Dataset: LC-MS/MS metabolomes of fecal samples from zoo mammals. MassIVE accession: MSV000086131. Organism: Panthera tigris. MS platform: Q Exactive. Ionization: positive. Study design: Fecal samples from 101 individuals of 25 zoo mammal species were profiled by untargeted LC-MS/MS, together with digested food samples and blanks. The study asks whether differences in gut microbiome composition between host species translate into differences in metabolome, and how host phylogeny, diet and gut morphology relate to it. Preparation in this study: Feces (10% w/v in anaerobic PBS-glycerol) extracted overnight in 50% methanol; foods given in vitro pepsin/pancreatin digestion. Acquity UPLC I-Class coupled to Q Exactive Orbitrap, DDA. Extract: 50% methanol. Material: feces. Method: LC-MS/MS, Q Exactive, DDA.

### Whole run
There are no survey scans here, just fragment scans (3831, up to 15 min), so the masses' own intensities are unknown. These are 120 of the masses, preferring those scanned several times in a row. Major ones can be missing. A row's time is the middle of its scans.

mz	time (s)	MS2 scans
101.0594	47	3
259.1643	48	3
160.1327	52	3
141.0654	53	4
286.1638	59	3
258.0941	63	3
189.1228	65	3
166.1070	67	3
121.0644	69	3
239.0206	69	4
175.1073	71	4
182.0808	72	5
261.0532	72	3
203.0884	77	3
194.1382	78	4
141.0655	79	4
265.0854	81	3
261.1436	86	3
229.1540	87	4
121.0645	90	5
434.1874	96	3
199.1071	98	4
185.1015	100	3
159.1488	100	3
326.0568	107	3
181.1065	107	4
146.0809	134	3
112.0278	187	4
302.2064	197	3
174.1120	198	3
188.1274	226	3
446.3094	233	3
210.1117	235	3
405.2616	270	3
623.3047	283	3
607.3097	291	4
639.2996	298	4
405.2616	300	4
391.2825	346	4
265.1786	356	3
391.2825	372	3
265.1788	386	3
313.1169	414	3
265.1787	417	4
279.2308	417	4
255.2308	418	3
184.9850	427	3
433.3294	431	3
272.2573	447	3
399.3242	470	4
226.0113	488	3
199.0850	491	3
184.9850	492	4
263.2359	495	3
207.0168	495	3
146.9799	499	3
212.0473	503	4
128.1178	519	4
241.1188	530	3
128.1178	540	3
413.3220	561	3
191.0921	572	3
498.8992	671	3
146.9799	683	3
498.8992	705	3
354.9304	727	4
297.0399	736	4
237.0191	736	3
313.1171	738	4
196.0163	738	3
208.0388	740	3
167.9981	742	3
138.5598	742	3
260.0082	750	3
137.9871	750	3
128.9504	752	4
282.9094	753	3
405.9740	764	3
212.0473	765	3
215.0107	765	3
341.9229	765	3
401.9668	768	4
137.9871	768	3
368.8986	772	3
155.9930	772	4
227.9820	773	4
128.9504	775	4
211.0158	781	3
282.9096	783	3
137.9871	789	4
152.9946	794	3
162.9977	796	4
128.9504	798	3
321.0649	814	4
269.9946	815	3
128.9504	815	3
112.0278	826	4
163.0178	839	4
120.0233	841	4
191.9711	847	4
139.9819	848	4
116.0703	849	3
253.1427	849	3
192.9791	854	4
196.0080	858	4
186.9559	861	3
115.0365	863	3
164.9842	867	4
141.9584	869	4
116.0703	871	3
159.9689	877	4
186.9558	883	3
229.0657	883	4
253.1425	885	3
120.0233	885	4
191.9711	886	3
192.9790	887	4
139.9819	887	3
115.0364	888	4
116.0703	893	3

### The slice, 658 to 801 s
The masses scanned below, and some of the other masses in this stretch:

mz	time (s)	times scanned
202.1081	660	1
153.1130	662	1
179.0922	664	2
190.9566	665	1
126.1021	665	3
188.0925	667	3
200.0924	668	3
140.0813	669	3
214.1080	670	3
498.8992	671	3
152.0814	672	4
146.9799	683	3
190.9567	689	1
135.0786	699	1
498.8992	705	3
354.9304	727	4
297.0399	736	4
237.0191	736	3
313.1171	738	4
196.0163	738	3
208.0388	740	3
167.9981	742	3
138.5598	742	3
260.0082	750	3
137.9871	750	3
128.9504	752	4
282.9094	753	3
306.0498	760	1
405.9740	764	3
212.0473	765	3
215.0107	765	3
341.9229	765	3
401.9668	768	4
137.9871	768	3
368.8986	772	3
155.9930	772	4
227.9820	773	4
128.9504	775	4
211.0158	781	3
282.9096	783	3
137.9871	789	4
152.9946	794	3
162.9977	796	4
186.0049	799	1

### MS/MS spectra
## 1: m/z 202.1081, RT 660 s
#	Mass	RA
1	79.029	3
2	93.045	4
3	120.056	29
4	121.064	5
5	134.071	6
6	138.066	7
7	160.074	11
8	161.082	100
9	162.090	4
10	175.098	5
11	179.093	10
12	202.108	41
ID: Composition C10H12N5+; not identified further. Confidence 0.99.
Peak formulas, by exact mass:
120.056 C6H6N3+
134.071 C7H8N3+
160.074 C8H8N4+•
161.082 C8H9N4+
175.098 C9H11N4+
202.108 C10H12N5+ precursor

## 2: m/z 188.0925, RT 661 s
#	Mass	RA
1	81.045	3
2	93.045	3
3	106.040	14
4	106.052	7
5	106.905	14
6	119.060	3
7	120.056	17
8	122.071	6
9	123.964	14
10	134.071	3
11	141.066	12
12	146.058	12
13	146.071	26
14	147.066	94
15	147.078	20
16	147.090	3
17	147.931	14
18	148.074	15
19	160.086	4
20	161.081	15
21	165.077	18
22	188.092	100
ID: Composition C9H10N5+; not identified further. Confidence 0.99.
Peak formulas, by exact mass:
106.040 C5H4N3+
120.056 C6H6N3+
122.071 C6H8N3+
146.058 C7H6N4+•
146.071 C8H8N3+
147.066 C7H7N4+
147.078 C8H9N3+•
148.074 C7H8N4+•
161.081 C8H9N4+
188.092 C9H10N5+ precursor

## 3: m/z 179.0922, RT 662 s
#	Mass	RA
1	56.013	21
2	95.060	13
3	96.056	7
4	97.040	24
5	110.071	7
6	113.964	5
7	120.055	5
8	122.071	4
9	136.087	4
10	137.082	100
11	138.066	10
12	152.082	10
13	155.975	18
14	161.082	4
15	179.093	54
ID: Ion formula probably C8H11N4O+. Confidence 0.80.
Peak formulas, by exact mass:
56.013 C2H2NO+
95.060 C5H7N2+
96.056 C4H6N3+
97.040 C4H5N2O+
110.071 C5H8N3+
120.055 C6H6N3+
137.082 C6H9N4+
138.066 C6H8N3O+
152.082 C7H10N3O+
161.082 C8H9N4+
179.093 C8H11N4O+ precursor

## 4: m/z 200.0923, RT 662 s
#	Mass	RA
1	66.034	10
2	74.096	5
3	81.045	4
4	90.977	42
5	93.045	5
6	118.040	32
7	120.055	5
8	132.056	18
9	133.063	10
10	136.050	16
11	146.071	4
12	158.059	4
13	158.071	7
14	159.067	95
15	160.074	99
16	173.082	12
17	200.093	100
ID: Composition C10H10N5+; not identified further. Confidence 0.95.
Peak formulas, by exact mass:
66.034 C4H4N+
81.045 C4H5N2+
93.045 C5H5N2+
118.040 C6H4N3+
120.055 C6H6N3+
132.056 C7H6N3+
146.071 C8H8N3+
158.071 C9H8N3+
159.067 C8H7N4+
160.074 C8H8N4+•
173.082 C9H9N4+
200.093 C10H10N5+ precursor

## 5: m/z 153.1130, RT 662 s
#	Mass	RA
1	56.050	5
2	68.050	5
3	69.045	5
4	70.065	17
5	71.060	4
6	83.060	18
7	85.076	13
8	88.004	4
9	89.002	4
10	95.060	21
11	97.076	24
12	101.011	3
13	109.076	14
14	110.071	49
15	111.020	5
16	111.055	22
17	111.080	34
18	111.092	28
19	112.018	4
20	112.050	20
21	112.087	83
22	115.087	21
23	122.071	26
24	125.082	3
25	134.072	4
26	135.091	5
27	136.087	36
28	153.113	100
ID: Composition C7H13N4+; not identified further. Confidence 0.98.
Peak formulas, by exact mass:
56.050 C3H6N+
68.050 C4H6N+
69.045 C3H5N2+
70.065 C4H8N+
71.060 C3H7N2+
83.060 C4H7N2+
85.076 C4H9N2+
95.060 C5H7N2+
97.076 C5H9N2+
109.076 C6H9N2+
110.071 C5H8N3+
111.092 C6H11N2+
112.087 C5H10N3+
122.071 C6H8N3+
125.082 C5H9N4+
136.087 C7H10N3+
153.113 C7H13N4+ precursor

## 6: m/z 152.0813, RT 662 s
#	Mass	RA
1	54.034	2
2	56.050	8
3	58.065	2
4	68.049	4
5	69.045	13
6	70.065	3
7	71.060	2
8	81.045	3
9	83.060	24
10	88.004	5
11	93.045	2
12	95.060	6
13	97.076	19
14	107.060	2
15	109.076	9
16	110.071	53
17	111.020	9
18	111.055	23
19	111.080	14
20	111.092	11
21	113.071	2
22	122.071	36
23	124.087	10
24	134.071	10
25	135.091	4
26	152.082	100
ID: Composition C7H10N3O+; not identified further. Confidence 0.94.
Peak formulas, by exact mass:
56.050 C3H6N+
58.065 C3H8N+
68.049 C4H6N+
69.045 C3H5N2+
70.065 C4H8N+
71.060 C3H7N2+
81.045 C4H5N2+
83.060 C4H7N2+
95.060 C5H7N2+
97.076 C5H9N2+
107.060 C6H7N2+
109.076 C6H9N2+
110.071 C5H8N3+
111.055 C5H7N2O+
122.071 C6H8N3+
124.087 C6H10N3+
134.071 C7H8N3+
152.082 C7H10N3O+ precursor

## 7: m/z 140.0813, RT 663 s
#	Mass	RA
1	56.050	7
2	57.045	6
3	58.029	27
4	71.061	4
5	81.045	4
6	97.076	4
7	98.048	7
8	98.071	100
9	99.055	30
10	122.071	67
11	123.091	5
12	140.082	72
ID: Composition C6H10N3O+; not identified further. Confidence 0.99.
Peak formulas, by exact mass:
56.050 C3H6N+
57.045 C2H5N2+
58.029 C2H4NO+
71.061 C3H7N2+
81.045 C4H5N2+
97.076 C5H9N2+
98.071 C4H8N3+
99.055 C4H7N2O+
122.071 C6H8N3+
140.082 C6H10N3O+ precursor

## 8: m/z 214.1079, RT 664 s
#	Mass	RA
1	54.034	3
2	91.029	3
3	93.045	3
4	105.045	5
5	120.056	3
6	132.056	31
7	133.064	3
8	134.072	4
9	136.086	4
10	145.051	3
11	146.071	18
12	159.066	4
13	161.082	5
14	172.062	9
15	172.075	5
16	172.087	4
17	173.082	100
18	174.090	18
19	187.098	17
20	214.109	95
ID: Composition C11H12N5+; not identified further. Confidence 1.00.
Peak formulas, by exact mass:
105.045 C6H5N2+
132.056 C7H6N3+
146.071 C8H8N3+
161.082 C8H9N4+
172.062 C8H6N5+
172.087 C10H10N3+
173.082 C9H9N4+
174.090 C9H10N4+•
187.098 C10H11N4+
214.109 C11H12N5+ precursor

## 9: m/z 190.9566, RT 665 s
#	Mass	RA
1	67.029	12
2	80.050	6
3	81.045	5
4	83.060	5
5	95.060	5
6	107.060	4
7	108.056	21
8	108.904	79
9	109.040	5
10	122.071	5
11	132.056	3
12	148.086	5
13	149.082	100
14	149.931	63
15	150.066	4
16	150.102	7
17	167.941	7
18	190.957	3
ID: No confident match or formula.

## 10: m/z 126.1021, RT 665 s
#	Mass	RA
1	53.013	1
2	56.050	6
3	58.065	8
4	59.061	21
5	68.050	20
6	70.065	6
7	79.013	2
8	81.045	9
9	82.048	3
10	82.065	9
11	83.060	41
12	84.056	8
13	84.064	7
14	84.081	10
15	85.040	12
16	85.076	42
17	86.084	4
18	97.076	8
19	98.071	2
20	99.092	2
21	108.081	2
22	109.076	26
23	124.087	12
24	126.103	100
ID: Composition C6H12N3+; not identified further. Confidence 1.00.
Peak formulas, by exact mass:
56.050 C3H6N+
58.065 C3H8N+
59.061 C2H7N2+
68.050 C4H6N+
70.065 C4H8N+
81.045 C4H5N2+
82.065 C5H8N+
83.060 C4H7N2+
84.056 C3H6N3+
84.081 C5H10N+
85.076 C4H9N2+
97.076 C5H9N2+
98.071 C4H8N3+
99.092 C5H11N2+
109.076 C6H9N2+
126.103 C6H12N3+ precursor

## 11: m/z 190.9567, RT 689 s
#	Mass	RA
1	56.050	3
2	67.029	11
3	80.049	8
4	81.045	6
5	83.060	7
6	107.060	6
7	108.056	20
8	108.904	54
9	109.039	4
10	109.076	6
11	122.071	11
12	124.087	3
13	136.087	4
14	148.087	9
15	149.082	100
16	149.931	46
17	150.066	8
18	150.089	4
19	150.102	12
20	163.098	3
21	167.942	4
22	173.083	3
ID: No confident match or formula.

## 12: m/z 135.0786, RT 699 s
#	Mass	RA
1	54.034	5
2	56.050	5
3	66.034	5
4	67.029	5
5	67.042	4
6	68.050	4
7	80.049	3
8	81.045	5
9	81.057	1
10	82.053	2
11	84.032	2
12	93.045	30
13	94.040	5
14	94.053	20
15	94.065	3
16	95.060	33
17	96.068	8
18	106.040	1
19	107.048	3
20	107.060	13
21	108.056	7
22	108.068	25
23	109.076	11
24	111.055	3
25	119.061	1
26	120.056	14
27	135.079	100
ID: Losses from the precursor: HCN to 108.068. By mass alone: 120.056 C6H6N3+, 107.060 C6H7N2+, 95.060 C5H7N2+, 94.065 C6H8N+, 94.040 C4H4N3+, 93.045 C5H5N2+, 81.045 C4H5N2+, 80.049 C5H6N+, 68.050 C4H6N+, 67.029 C3H3N2+, 66.034 C4H4N+, 56.050 C3H6N+.

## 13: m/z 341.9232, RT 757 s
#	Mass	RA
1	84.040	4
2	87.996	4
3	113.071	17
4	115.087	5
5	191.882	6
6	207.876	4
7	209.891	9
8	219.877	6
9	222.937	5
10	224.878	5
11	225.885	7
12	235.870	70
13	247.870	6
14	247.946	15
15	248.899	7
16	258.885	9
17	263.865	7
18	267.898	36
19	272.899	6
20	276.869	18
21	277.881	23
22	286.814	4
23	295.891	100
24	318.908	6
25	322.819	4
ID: Reads as inorganic or metal-containing ion. Confidence 0.80.

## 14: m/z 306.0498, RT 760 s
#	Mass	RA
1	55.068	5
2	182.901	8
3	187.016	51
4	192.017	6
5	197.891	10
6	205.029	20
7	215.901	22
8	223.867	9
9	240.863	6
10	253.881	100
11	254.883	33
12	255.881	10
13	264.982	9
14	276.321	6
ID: Reads as inorganic or metal-containing ion. Confidence 0.80.

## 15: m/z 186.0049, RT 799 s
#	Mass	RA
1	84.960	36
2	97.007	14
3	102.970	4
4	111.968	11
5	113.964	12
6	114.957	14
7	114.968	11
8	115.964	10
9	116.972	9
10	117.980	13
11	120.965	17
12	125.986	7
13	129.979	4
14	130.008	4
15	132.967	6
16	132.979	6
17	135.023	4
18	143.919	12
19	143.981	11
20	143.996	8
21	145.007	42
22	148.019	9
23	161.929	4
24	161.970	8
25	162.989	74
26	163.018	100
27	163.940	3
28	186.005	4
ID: Reads as inorganic or metal-containing ion. This scan alone may not settle the call. Confidence 0.77.

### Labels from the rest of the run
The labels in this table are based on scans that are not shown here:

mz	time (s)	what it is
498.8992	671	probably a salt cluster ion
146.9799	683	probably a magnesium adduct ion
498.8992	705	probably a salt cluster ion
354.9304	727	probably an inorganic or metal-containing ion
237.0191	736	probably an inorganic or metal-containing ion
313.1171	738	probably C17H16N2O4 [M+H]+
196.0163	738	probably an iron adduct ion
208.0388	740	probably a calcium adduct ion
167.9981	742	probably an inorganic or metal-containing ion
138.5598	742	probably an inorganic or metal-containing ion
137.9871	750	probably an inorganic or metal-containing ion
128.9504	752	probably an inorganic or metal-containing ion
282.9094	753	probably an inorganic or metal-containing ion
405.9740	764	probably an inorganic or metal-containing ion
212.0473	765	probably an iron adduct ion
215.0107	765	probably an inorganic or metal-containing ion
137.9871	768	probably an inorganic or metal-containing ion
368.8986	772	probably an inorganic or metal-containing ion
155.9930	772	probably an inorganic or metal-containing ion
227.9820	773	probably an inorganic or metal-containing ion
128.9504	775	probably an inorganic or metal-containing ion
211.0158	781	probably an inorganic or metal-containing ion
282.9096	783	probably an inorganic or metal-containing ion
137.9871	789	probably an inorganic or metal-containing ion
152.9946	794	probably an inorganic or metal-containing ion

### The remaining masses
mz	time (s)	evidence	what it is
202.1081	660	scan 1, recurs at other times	C10H12N5+ (perhaps background, or a peak's tail)
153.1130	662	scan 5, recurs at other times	C7H13N4+ (perhaps background, or a peak's tail)
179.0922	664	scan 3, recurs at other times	tentatively C8H11N4O+ (perhaps background, or a peak's tail)
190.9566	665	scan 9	unknown
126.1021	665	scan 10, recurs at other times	C6H12N3+ (perhaps background, or a peak's tail)
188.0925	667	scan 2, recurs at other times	C9H10N5+ (perhaps background, or a peak's tail)
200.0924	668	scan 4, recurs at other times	C10H10N5+ (perhaps background, or a peak's tail)
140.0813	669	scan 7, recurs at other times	C6H10N3O+ (perhaps background, or a peak's tail)
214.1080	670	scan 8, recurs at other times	C11H12N5+ (perhaps background, or a peak's tail)
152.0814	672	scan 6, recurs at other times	C7H10N3O+ (perhaps background, or a peak's tail)
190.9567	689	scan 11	unknown
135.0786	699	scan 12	unknown
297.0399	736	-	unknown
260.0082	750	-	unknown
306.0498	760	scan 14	probably an inorganic or metal-containing ion
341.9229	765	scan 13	probably an inorganic or metal-containing ion
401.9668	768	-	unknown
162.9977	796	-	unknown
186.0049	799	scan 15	probably an inorganic or metal-containing ion